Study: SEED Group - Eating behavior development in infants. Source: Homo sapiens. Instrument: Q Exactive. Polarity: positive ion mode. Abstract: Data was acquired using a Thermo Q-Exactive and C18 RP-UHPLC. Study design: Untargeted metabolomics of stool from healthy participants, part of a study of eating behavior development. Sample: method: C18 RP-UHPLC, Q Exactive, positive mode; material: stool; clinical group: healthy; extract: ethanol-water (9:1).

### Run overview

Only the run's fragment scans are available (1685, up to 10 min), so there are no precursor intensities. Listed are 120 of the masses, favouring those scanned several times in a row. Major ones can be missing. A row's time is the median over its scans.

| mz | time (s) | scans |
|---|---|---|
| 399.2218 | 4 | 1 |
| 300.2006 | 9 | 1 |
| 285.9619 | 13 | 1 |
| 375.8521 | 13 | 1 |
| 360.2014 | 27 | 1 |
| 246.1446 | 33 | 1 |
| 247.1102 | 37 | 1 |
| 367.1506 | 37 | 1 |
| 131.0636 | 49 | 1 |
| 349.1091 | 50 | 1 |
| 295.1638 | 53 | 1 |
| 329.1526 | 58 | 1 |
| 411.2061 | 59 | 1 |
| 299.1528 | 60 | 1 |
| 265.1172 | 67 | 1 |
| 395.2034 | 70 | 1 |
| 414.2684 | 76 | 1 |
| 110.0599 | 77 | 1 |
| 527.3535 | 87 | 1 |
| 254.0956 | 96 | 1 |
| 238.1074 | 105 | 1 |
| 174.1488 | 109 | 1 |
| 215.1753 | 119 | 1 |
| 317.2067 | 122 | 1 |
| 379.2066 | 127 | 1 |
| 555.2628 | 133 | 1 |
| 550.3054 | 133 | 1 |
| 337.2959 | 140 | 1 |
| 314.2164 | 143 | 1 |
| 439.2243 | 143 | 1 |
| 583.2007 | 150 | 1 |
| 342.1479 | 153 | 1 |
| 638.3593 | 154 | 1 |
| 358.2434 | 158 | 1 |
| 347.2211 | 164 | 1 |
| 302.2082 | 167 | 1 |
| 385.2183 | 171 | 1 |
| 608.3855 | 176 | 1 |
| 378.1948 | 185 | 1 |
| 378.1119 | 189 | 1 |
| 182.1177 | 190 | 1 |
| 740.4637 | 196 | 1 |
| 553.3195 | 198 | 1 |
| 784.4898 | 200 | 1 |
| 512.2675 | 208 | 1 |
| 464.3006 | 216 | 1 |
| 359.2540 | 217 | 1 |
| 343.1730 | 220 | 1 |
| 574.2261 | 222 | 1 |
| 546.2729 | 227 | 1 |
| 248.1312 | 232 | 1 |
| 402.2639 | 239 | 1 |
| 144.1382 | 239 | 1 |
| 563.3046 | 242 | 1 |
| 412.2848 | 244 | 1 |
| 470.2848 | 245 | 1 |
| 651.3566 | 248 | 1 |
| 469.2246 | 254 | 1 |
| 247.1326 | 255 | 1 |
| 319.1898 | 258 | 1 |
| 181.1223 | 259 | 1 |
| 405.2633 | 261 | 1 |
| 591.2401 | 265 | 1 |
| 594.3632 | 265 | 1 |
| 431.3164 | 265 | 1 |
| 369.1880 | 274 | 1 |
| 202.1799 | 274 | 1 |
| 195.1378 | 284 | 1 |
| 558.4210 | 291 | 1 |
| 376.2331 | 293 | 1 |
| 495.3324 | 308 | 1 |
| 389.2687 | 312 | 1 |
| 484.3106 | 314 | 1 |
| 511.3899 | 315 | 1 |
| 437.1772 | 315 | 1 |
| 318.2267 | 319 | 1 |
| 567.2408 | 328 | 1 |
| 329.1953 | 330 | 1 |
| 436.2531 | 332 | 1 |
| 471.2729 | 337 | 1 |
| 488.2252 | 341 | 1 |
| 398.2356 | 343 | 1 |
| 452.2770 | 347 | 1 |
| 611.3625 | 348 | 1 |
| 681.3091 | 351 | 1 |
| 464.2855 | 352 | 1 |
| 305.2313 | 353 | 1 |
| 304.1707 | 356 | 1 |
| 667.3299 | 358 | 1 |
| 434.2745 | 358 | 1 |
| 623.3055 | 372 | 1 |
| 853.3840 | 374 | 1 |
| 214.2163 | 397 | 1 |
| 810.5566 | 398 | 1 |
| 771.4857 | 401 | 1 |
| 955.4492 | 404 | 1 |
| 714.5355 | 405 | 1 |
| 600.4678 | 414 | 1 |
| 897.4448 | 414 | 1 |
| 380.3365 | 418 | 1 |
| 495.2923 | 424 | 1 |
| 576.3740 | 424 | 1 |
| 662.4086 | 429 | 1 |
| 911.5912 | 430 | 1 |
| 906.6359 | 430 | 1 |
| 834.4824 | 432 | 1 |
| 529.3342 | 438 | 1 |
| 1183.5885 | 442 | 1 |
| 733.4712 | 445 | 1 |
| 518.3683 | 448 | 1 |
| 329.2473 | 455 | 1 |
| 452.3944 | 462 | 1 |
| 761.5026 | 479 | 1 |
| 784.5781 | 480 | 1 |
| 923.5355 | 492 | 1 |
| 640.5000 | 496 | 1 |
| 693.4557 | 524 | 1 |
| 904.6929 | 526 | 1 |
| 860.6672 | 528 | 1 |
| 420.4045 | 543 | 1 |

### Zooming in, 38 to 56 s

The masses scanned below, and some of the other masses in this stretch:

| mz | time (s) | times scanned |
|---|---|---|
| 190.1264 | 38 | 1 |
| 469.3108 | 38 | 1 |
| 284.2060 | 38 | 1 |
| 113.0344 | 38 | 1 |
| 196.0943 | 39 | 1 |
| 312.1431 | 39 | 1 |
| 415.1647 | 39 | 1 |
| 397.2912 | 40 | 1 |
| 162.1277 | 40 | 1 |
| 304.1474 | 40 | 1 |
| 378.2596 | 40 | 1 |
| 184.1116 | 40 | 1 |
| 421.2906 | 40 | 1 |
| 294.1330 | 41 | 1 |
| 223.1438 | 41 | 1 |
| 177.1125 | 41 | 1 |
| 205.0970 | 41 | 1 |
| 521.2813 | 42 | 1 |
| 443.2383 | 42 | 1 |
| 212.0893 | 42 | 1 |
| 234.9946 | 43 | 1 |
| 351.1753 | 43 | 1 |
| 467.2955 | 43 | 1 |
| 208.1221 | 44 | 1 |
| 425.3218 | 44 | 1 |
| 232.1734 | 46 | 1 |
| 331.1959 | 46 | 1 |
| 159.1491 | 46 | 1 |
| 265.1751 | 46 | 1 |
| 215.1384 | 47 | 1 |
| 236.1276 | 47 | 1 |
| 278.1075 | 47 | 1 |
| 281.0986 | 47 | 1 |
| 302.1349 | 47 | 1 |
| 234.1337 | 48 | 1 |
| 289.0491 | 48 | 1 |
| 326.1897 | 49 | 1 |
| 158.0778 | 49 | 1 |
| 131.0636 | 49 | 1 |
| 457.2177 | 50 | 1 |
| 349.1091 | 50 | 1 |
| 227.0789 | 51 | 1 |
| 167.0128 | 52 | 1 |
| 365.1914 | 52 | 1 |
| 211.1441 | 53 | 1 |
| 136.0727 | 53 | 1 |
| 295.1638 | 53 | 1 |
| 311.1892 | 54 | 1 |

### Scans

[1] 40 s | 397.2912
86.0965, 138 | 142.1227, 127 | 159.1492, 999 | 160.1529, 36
Small ions: 159.1492 C8H19N2O+, 142.1227 C8H16NO+, 86.0965 C5H12N+. Tentative formulas, best first: C19H37N6O3+ 0.17. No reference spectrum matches.

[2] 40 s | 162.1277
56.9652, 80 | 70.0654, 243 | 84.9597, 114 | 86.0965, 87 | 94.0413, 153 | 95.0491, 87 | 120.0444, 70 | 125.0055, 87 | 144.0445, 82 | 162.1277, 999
Ion formula probably C11H16N+.

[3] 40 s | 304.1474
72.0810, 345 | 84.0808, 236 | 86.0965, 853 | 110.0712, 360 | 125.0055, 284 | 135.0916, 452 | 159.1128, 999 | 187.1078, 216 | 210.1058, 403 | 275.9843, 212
Small ions: 159.1128 C7H15N2O2+, 135.0916 C8H11N2+, 110.0712 C5H8N3+, 86.0965 C5H12N+, 84.0808 C5H10N+, 72.0810 C4H10N+. Commonly read as 110.0712 (histidine immonium), 86.0965 (leucine or isoleucine immonium), 84.0808 (lysine or pipecolate immonium), though other structures fit. Formula: undetermined. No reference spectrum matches.

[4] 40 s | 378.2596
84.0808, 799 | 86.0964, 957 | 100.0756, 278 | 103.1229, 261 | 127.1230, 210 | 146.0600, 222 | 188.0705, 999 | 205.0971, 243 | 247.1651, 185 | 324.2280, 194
C17H36N3O6+; most likely C17H35N3O6 as [M+H]+. No structure assigned. This scan alone may not settle the call.
Fragment ions: 84.0808: C5H10N+; 86.0964: C5H12N+; 100.0756: C5H10NO+; 103.1229: C5H15N2+; 127.1230: C7H15N2+; 146.0600: C9H8NO+; 188.0705: C11H10NO2+; 205.0971: C11H13N2O2+; 247.1651: C11H23N2O4+ loss of C6H13NO2; 324.2280: C17H30N3O3+ loss of 3 H2O

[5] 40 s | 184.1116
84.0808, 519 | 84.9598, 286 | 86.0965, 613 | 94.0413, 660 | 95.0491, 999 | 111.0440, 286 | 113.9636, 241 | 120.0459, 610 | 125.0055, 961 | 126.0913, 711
Small ions: 84.0808 C5H10N+. Commonly read as 84.0808 (lysine or pipecolate immonium), though other structures fit. Formula: undetermined. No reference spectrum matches.

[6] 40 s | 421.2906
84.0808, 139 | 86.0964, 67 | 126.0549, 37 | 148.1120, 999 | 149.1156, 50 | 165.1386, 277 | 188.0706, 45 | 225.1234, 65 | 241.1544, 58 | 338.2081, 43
Small ions: 165.1386 C10H17N2+, 148.1120 C10H14N+, 86.0964 C5H12N+, 84.0808 C5H10N+. Tentative formulas, best first: C20H41N2O7+ 0.38. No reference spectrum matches.

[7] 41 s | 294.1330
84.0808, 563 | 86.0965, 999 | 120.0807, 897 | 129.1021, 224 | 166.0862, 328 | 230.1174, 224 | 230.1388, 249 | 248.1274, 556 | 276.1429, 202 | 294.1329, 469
The ion is C15H20NO5+. Likely class: Carboxylic acids and derivatives.
Fragment ions: 84.0808: C5H10N+; 86.0965: C5H12N+; 120.0807: C8H10N+ loss of C7H10O5; 166.0862: C9H12NO2+ loss of C6H8O3; 230.1174: C14H16NO2+ loss of CH2O2 + H2O; 248.1274: C14H18NO3+ loss of CH2O2; 294.1329: C15H20NO5+ precursor

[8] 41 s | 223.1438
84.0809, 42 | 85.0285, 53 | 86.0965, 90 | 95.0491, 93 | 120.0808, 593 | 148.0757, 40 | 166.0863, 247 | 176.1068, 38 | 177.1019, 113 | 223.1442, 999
Ion formula probably C12H19N2O2+.
Fragment ions: 84.0809: C5H10N+ loss of C7H9NO2; 85.0285: C4H5O2+ loss of C8H14N2; 86.0965: C5H12N+ loss of C7H7NO2; 95.0491: C6H7O+ loss of C6H12N2O; 120.0808: C8H10N+ loss of C4H9NO2; 148.0757: C9H10NO+ loss of C3H9NO; 166.0863: C9H12NO2+ loss of C3H7N; 176.1068: C11H14NO+ loss of CH5NO; 177.1019: C10H13N2O+ loss of C2H6O; 223.1442: C12H19N2O2+ precursor

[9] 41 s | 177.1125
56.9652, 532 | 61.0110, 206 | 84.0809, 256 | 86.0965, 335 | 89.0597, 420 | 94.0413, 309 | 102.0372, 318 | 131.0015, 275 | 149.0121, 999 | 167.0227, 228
Small ions: 89.0597 C4H9O2+, 86.0965 C5H12N+, 84.0809 C5H10N+. Commonly read as 89.0597 (polyethylene glycol unit), 86.0965 (leucine or isoleucine immonium), 84.0809 (lysine or pipecolate immonium), though other structures fit. Formula: undetermined. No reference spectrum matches.

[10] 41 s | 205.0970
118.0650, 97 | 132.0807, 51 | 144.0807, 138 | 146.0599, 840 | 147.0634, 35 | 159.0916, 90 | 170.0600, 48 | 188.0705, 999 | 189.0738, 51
[M+H]+ of Tryptophan (C11H12N2O2); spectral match. NC(Cc1c[nH]c2ccccc12)C(=O)O The spectrum does not separate it from O=C(O)CNCc1c[nH]c2ccccc12. Belongs to Organoheterocyclic compounds / Indoles and derivatives.
Fragment ions: 118.0650: C8H8N+ loss of C3H5NO2; 132.0807: C9H10N+ loss of C2H3NO2; 144.0807: C10H10N+ loss of CH3NO2; 146.0599: C9H8NO+ loss of C2H5NO; 159.0916: C10H11N2+ loss of CH2O2; 170.0600: C11H8NO+ loss of H2O + NH3; 188.0705: C11H10NO2+ loss of NH3

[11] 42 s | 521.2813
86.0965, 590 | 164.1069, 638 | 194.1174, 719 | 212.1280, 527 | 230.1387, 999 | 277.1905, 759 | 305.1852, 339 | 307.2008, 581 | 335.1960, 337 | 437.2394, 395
C22H41N4O10+; most likely C22H40N4O10 as [M+H]+. No structure assigned.
Fragment ions: 86.0965: C5H12N+; 164.1069: C10H14NO+; 194.1174: C11H16NO2+; 212.1280: C11H18NO3+; 230.1387: C11H20NO4+; 277.1905: C16H25N2O2+; 307.2008: C17H27N2O3+

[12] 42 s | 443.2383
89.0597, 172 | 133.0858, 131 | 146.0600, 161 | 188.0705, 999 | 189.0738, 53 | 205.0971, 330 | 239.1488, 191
Tentative formulas, best first: C21H35N2O8+ 0.54. The first would be C21H34N2O8 as [M+H]+. If C21H35N2O8+: fragments: 239.1488 C10H23O6+, 205.0971 C11H13N2O2+, 188.0705 C11H10NO2+, 146.0600 C9H8NO+, 89.0597 C4H9O2+. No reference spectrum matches.

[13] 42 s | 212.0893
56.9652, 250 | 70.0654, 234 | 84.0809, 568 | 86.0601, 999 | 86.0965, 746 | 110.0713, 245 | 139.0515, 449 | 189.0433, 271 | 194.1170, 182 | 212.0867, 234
C8H15NNaO4+; most likely C8H15NO4 as [M+Na]+. No structure assigned. Likely class: Carboxylic acids and derivatives. This ion alone may not settle the call.
Fragment ions: 70.0654: C4H8N+ loss of C4H7NaO4; 84.0809: C5H10N+ loss of C3H5NaO4; 86.0601: C4H8NO+ loss of C4H7NaO3; 86.0965: C5H12N+ loss of C3H3NaO4; 212.0867: C8H15NNaO4+ precursor

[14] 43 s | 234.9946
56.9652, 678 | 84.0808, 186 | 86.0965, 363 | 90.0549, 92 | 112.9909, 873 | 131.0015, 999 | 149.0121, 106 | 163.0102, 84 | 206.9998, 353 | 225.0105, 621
Precursor loses CO to 206.9998. Formula: undetermined. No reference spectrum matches.

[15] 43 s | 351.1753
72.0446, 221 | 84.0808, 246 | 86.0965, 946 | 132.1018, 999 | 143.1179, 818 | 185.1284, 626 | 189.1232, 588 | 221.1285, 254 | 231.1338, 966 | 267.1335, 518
C14H27N2O8+; most likely C14H26N2O8 as [M+H]+. No structure assigned. Likely class: Carboxylic acids and derivatives.
Fragment ions: 72.0446: C3H6NO+; 84.0808: C5H10N+; 86.0965: C5H12N+; 132.1018: C6H14NO2+; 143.1179: C7H15N2O+; 185.1284: C9H17N2O2+ loss of C5H10O6; 189.1232: C8H17N2O3+ loss of C6H10O5; 221.1285: C12H17N2O2+; 231.1338: C10H19N2O4+ loss of C4H8O4; 267.1335: C13H19N2O4+

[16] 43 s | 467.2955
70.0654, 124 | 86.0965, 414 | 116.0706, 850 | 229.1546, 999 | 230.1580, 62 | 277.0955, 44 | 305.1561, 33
Small ions: 116.0706 C5H10NO2+, 86.0965 C5H12N+, 70.0654 C4H8N+. Commonly read as 86.0965 (leucine or isoleucine immonium), though other structures fit. Formula: undetermined. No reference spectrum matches.

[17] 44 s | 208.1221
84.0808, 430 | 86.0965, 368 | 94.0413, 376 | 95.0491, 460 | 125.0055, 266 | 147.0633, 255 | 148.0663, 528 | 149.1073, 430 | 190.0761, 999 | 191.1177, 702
Small ions: 149.1073 C9H13N2+, 86.0965 C5H12N+, 84.0808 C5H10N+. Commonly read as 86.0965 (leucine or isoleucine immonium), 84.0808 (lysine or pipecolate immonium), though other structures fit. Formula: undetermined. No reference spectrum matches.

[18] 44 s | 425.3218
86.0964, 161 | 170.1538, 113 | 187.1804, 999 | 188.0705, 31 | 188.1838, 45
Small ions: 170.1538 C10H20NO+, 86.0964 C5H12N+. Commonly read as 86.0964 (leucine or isoleucine immonium), though other structures fit. Tentative formulas, best first: C20H45N2O7+ 0.36. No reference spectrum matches.

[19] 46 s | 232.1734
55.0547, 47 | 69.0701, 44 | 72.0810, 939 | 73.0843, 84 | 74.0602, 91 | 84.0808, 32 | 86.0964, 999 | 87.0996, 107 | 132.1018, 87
Tentatively ValylIsoleucine, CCC(C)C(NC(=O)C(N)C(C)C)C(=O)O or a related isomer (C11H22N2O3, [M+H]+). Likely class: Carboxylic acids and derivatives. The selected precursor is its M+1 isotope peak.

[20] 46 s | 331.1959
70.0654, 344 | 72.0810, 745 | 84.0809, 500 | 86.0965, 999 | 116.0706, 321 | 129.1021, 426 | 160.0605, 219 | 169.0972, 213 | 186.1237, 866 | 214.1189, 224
Tentatively Asn-Val-Val, CC(C)C(NC(=O)C(NC(=O)C(N)CC(N)=O)C(C)C)C(=O)O or a related isomer (C14H26N4O5, [M+H]+). This scan alone may not settle the call.
Fragment ions: 70.0654: C4H8N+; 72.0810: C4H10N+; 84.0809: C5H10N+; 86.0965: C5H12N+; 116.0706: C5H10NO2+; 129.1021: C6H13N2O+; 160.0605: C6H10NO4+ loss of C8H17N3O; 169.0972: C8H13N2O2+ loss of C6H14N2O3; 186.1237: C8H16N3O2+ loss of C6H11NO3; 214.1189: C9H16N3O3+ loss of C5H11NO2
Structure candidates for C14H26N4O5 [M+H]+, most likely first: Asn-Val-Val, CC(C)C(NC(=O)C(NC(=O)C(N)CC(N)=O)C(C)C)C(=O)O 30%; not listed 70%

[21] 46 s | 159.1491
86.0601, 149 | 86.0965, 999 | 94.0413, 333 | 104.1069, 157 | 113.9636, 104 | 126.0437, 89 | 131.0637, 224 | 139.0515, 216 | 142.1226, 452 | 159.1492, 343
Neutral formula C8H18N2O ([M+H]+); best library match C3:0 Cadaverine, SMILES CCC(=O)NCCCCCN. No standard was run, so an isomer is possible.
Fragment ions: 86.0601: C4H8NO+ (piece *CNC(=O)CC); 86.0965: C5H12N+ (piece *CCCCCN); 104.1069: C5H14NO+ loss of C3H5N; 142.1226: C8H16NO+ loss of NH3; 159.1492: C8H19N2O+ precursor

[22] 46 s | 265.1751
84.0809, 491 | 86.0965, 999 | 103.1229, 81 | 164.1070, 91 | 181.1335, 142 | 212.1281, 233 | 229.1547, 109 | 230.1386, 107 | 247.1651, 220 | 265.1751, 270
C11H25N2O5+; most likely C11H24N2O5 as [M+H]+. No structure assigned. Likely class: Organooxygen compounds.
Fragment ions: 84.0809: C5H10N+ loss of C6H15NO5; 86.0965: C5H12N+ loss of C6H13NO5; 103.1229: C5H15N2+ loss of C6H10O5; 164.1070: C10H14NO+; 181.1335: C10H17N2O+; 212.1281: C11H18NO3+ loss of 2 H2O + NH3; 229.1547: C11H21N2O3+ loss of 2 H2O; 230.1386: C11H20NO4+ loss of H2O + NH3; 247.1651: C11H23N2O4+ loss of H2O; 265.1751: C11H25N2O5+ precursor
Structure candidates for C11H24N2O5 [M+H]+, most likely first: NCCCCCNCC(=O)C(O)C(O)C(O)CO (in silico) 13%; NCCCCCNC(C=O)C(O)C(O)C(O)CO (in silico) 3%; not listed 84%

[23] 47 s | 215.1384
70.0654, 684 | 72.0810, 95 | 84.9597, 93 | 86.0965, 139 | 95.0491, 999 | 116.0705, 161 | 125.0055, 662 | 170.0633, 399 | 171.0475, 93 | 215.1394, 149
C10H19N2O3+; most likely C10H18N2O3 as [M+H]+. No structure assigned. Likely class: Carboxylic acids and derivatives.
Fragment ions: 70.0654: C4H8N+ loss of C6H11NO3; 72.0810: C4H10N+ loss of C6H9NO3; 86.0965: C5H12N+ loss of C5H7NO3; 95.0491: C6H7O+ loss of C4H12N2O2; 116.0705: C5H10NO2+ loss of C5H9NO; 215.1394: C10H19N2O3+ precursor

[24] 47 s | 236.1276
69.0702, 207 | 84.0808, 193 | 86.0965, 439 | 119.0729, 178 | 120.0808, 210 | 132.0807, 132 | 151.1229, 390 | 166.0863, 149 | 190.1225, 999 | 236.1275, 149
C13H18NO3+; most likely C13H17NO3 as [M+H]+. No structure assigned.
Fragment ions: 69.0702: C5H9+ loss of C8H9NO3; 84.0808: C5H10N+ loss of C8H8O3; 86.0965: C5H12N+ loss of C8H6O3; 119.0729: C8H9N+•; 120.0808: C8H10N+ loss of C5H8O3; 132.0807: C9H10N+ loss of C4H8O3; 166.0863: C9H12NO2+ loss of C4H6O; 190.1225: C12H16NO+ loss of CH2O2; 236.1275: C13H18NO3+ precursor
Structure candidates for C13H17NO3 [M+H]+, most likely first: CC(=O)C(C)NC(Cc1ccccc1)C(=O)O (in silico) 20%; Phe-C4:0, CCCC(=O)NC(Cc1ccccc1)C(=O)O 5%; 2-(3-oxobutylamino)-3-phenylpropanoic acid, CC(=O)CCNC(Cc1ccccc1)C(=O)O 4%; not listed 71%

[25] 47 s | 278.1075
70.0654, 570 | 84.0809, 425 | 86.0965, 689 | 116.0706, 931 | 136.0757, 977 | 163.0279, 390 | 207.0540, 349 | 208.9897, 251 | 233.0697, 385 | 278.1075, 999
Small ions: 116.0706 C5H10NO2+, 86.0965 C5H12N+, 84.0809 C5H10N+, 70.0654 C4H8N+. Commonly read as 86.0965 (leucine or isoleucine immonium), 84.0809 (lysine or pipecolate immonium), 70.0654 (proline immonium), though other structures fit. Formula: undetermined. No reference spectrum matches.

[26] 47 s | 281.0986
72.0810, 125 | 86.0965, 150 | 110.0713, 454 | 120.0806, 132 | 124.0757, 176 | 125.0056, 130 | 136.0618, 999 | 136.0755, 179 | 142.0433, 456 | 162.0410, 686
[M+H]+ of C10H12N6O4, probably 3-hydroxy-2-(7H-purin-6-ylcarbamoylamino)butanoic acid, CC(O)C(NC(=O)Nc1ncnc2nc[nH]c12)C(=O)O.
Fragment ions: 72.0810: C4H10N+; 110.0713: C5H8N3+ loss of C5H5N3O4; 124.0757: C7H10NO+ loss of C3H3N5O3; 136.0618: C5H6N5+ protonated adenine; 162.0410: C6H4N5O+ (piece *C(=O)Nc1ncnc2nc[nH]c12)
Structure candidates for C10H12N6O4 [M+H]+, most likely first: 3-hydroxy-2-(7H-purin-6-ylcarbamoylamino)butanoic acid, CC(O)C(NC(=O)Nc1ncnc2nc[nH]c12)C(=O)O 73%; CC(O)C(NC(=O)Nc1ncnc2[nH]ncc12)C(=O)O 3%; not listed 24%

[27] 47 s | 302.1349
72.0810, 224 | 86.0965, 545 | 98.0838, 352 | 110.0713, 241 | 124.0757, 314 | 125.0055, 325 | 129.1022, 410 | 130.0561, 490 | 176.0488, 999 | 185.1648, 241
Ion formula probably C12H20N3O6+. This scan alone may not settle the call.
Fragment ions: 72.0810: C4H10N+; 86.0965: C5H12N+; 110.0713: C5H8N3+ loss of C7H12O6; 124.0757: C7H10NO+ loss of C5H10N2O5; 129.1022: C6H13N2O+ loss of C6H7NO5

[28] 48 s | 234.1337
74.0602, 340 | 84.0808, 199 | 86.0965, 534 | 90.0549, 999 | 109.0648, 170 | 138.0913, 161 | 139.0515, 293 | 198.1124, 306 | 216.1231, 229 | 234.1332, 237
C10H20NO5+; most likely C10H19NO5 as [M+H]+. No structure assigned.
Fragment ions: 74.0602: C3H8NO+ loss of C7H12O4; 84.0808: C5H10N+ loss of C5H10O5; 86.0965: C5H12N+ loss of C5H8O5; 90.0549: C3H8NO2+ loss of C7H12O3; 109.0648: C7H9O+; 138.0913: C8H12NO+; 198.1124: C10H16NO3+ loss of 2 H2O; 216.1231: C10H18NO4+ loss of H2O; 234.1332: C10H20NO5+ precursor
Structure candidates for C10H19NO5 [M+H]+, most likely first: CC(O)C(C)(C)C(O)C(=O)NCCC(=O)O 38%; not listed 62%

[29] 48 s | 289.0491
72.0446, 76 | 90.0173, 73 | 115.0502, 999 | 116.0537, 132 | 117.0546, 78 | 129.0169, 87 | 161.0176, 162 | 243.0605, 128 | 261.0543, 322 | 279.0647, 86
Precursor loses CO to 261.0543. Small ions: 117.0546 C5H9O3+, 115.0502 C4H7N2O2+, 72.0446 C3H6NO+. Formula: undetermined. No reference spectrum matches.

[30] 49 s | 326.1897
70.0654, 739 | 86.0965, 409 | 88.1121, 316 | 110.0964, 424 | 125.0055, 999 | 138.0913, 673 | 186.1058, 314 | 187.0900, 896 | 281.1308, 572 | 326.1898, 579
Small ions: 138.0913 C8H12NO+, 110.0964 C7H12N+, 88.1121 C5H14N+, 86.0965 C5H12N+, 70.0654 C4H8N+. Commonly read as 86.0965 (leucine or isoleucine immonium), 70.0654 (proline immonium), though other structures fit. Formula: undetermined. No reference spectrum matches.

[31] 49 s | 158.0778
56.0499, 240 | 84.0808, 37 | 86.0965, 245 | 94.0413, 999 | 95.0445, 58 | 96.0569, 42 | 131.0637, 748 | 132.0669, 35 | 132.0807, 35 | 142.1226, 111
Small ions: 86.0965 C5H12N+. Commonly read as 86.0965 (leucine or isoleucine immonium), though other structures fit. Formula: undetermined. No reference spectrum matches.

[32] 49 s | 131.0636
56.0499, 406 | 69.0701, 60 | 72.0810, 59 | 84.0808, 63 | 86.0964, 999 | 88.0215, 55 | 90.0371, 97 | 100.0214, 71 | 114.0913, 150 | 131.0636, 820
C5H11N2S+; most likely C5H10N2S as [M+H]+. No structure assigned.

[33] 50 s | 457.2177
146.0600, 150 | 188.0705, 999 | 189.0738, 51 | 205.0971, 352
Ion formula probably C21H33N2O9+. This scan alone may not settle the call.
Fragment ions: 146.0600: C9H8NO+; 188.0705: C11H10NO2+; 205.0971: C11H13N2O2+

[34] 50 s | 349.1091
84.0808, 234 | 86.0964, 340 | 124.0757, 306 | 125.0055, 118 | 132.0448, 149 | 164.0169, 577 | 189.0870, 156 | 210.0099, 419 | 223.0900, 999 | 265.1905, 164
Small ions: 124.0757 C7H10NO+, 86.0964 C5H12N+, 84.0808 C5H10N+. Commonly read as 86.0964 (leucine or isoleucine immonium), 84.0808 (lysine or pipecolate immonium), though other structures fit. Formula: undetermined. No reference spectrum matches.

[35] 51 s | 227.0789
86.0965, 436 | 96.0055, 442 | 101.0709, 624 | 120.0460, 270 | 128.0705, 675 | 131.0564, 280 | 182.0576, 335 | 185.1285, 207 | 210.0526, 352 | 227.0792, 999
Ion formula probably C11H12N2NaO2+.
Fragment ions: 96.0055: C2H3NNaO2+ loss of C9H9N; 101.0709: C4H9N2O+ loss of C7H3NaO; 128.0705: C6H10NO2+ loss of C5H2NNa; 182.0576: C10H9NNaO+ loss of CH3NO; 210.0526: C11H9NNaO2+ loss of NH3; 227.0792: C11H12N2NaO2+ precursor
Structure candidates for C11H12N2O2 [M+Na]+, most likely first: Tryptophan, NC(Cc1c[nH]c2ccccc12)C(=O)O 14%; Isotryptophan, NC(Cc1cc2ccccc2[nH]1)C(=O)O 5%; 2-(4-cyanophenyl)-N-(2-hydroxyethyl)acetamide, N#Cc1ccc(CC(=O)NCCO)cc1 3%; not listed 78%

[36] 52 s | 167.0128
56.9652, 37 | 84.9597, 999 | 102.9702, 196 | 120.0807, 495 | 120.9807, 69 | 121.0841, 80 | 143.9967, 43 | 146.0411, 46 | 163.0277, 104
Likely calcium adduct ion: CaC5H7N2O2+.

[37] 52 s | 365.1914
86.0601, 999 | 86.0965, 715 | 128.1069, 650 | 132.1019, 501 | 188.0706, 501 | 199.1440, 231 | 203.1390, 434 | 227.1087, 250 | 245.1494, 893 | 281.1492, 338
C15H29N2O8+; most likely C15H28N2O8 as [M+H]+. No structure assigned. Likely class: Carboxylic acids and derivatives.
Fragment ions: 86.0601: C4H8NO+; 86.0965: C5H12N+; 128.1069: C7H14NO+; 132.1019: C6H14NO2+; 188.0706: C11H10NO2+; 199.1440: C10H19N2O2+ loss of C5H10O6; 203.1390: C9H19N2O3+ loss of C6H10O5; 245.1494: C11H21N2O4+ loss of C4H8O4; 281.1492: C14H21N2O4+

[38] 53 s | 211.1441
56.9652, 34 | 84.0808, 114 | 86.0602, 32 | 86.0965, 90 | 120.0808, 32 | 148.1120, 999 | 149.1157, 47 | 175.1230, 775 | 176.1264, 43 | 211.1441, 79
The ion is C11H19N2O2+.
Fragment ions: 84.0808: C5H10N+ loss of C6H9NO2; 86.0965: C5H12N+ loss of C6H7NO2; 148.1120: C10H14N+ loss of CH5NO2; 175.1230: C11H15N2+ loss of 2 H2O; 211.1441: C11H19N2O2+ precursor

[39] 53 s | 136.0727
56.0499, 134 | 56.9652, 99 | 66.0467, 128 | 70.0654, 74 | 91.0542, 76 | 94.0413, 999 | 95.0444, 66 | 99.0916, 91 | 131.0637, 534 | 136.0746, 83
Ion formula probably C6H11NNaO+. This ion alone may not settle the call. Some main peaks are unassigned, so the spectrum may be mixed.

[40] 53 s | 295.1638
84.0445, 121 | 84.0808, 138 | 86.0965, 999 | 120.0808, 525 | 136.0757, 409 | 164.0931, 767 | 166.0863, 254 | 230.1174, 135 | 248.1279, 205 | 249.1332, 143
C15H23N2O4+; most likely C15H22N2O4 as [M+H]+. No structure assigned.
Fragment ions: 84.0445: C4H6NO+; 84.0808: C5H10N+; 86.0965: C5H12N+; 120.0808: C8H10N+ loss of C7H13NO4; 136.0757: C8H10NO+ loss of C7H13NO3; 166.0863: C9H12NO2+ loss of C6H11NO2; 230.1174: C14H16NO2+; 248.1279: C14H18NO3+ loss of CH5NO
Structure candidates for C15H22N2O4 [M+H]+, most likely first: Ile-Tyr, CCC(C)C(N)C(=O)NC(Cc1ccc(O)cc1)C(=O)O 27%; H-Leu-Tyr-OH, CC(C)CC(N)C(=O)NC(Cc1ccc(O)cc1)C(=O)O 11%; not listed 62%

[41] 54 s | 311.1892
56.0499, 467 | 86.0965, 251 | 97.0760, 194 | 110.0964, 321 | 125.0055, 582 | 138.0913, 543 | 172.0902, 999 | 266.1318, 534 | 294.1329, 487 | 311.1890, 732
Precursor loses C2H7N to 266.1318. Small ions: 138.0913 C8H12NO+, 110.0964 C7H12N+, 97.0760 C5H9N2+, 86.0965 C5H12N+, 56.0499 C3H6N+. Commonly read as 86.0965 (leucine or isoleucine immonium), though other structures fit. Tentative formulas, best first: C15H27N4OS+ 0.16. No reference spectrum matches.

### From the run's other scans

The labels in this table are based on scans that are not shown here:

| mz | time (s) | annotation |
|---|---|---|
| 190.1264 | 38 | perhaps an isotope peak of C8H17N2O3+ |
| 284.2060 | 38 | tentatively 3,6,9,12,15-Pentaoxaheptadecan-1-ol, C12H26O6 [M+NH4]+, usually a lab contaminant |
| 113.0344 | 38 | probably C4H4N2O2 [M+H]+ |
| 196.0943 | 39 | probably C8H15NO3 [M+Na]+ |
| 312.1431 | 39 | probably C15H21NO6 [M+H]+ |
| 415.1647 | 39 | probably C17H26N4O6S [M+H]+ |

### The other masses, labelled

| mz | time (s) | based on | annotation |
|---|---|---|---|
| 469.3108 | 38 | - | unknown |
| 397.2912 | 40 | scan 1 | unknown |
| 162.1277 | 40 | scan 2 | tentatively C11H16N+ |
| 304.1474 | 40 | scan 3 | unknown |
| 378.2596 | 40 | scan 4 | probably C17H35N3O6 [M+H]+ |
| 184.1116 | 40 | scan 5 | unknown |
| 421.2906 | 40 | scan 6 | unknown |
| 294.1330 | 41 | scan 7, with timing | probably [M+H-H2O]+ of the molecule that gives 312.1431 (C15H21NO6) |
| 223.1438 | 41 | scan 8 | tentatively C12H19N2O2+ |
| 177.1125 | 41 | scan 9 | unknown |
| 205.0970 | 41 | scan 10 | putatively Tryptophan or an isomer, C11H12N2O2 [M+H]+ |
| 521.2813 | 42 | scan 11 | probably C22H40N4O10 [M+H]+ |
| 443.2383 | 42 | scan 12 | unknown |
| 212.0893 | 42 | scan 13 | probably C8H15NO4 [M+Na]+ |
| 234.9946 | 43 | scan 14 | unknown |
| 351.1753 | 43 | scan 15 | probably C14H26N2O8 [M+H]+ |
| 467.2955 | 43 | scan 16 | unknown |
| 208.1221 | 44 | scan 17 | unknown |
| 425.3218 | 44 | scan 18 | unknown |
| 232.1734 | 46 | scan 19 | perhaps an isotope peak of C11H23N2O3+ |
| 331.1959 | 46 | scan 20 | tentatively Asn-Val-Val or an isomer, C14H26N4O5 [M+H]+ |
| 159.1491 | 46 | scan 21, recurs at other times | putatively C3:0 Cadaverine, C8H18N2O [M+H]+ (perhaps background, or a peak's tail) |
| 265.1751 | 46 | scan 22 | probably C11H24N2O5 [M+H]+ |
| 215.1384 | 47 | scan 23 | probably C10H18N2O3 [M+H]+ |
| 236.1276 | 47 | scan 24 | probably C13H17NO3 [M+H]+ |
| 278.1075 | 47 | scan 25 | unknown |
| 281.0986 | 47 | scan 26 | likely 3-hydroxy-2-(7H-purin-6-ylcarbamoylamino)butanoic acid, C10H12N6O4 [M+H]+ |
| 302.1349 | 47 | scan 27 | tentatively C12H20N3O6+ |
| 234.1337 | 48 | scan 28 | probably C10H19NO5 [M+H]+ |
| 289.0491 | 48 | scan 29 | unknown |
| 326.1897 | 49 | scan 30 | unknown |
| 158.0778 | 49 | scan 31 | unknown |
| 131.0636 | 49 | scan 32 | probably C5H10N2S [M+H]+ |
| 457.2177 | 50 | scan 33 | tentatively C21H33N2O9+ |
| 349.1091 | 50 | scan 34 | unknown |
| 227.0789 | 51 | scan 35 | tentatively C11H12N2NaO2+ |
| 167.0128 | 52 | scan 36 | probably a calcium adduct ion |
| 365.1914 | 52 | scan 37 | probably C15H28N2O8 [M+H]+ |
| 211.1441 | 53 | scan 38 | C11H19N2O2+ |
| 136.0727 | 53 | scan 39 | tentatively C6H11NNaO+ (the spectrum may be mixed) |
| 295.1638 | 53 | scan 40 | probably C15H22N2O4 [M+H]+ |
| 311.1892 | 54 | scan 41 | unknown |

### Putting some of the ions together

- At 39 s, 2 masses probably come from one molecule, C15H21NO6: 312.1431 [M+H]+ and 294.1330 [M+H-H2O]+.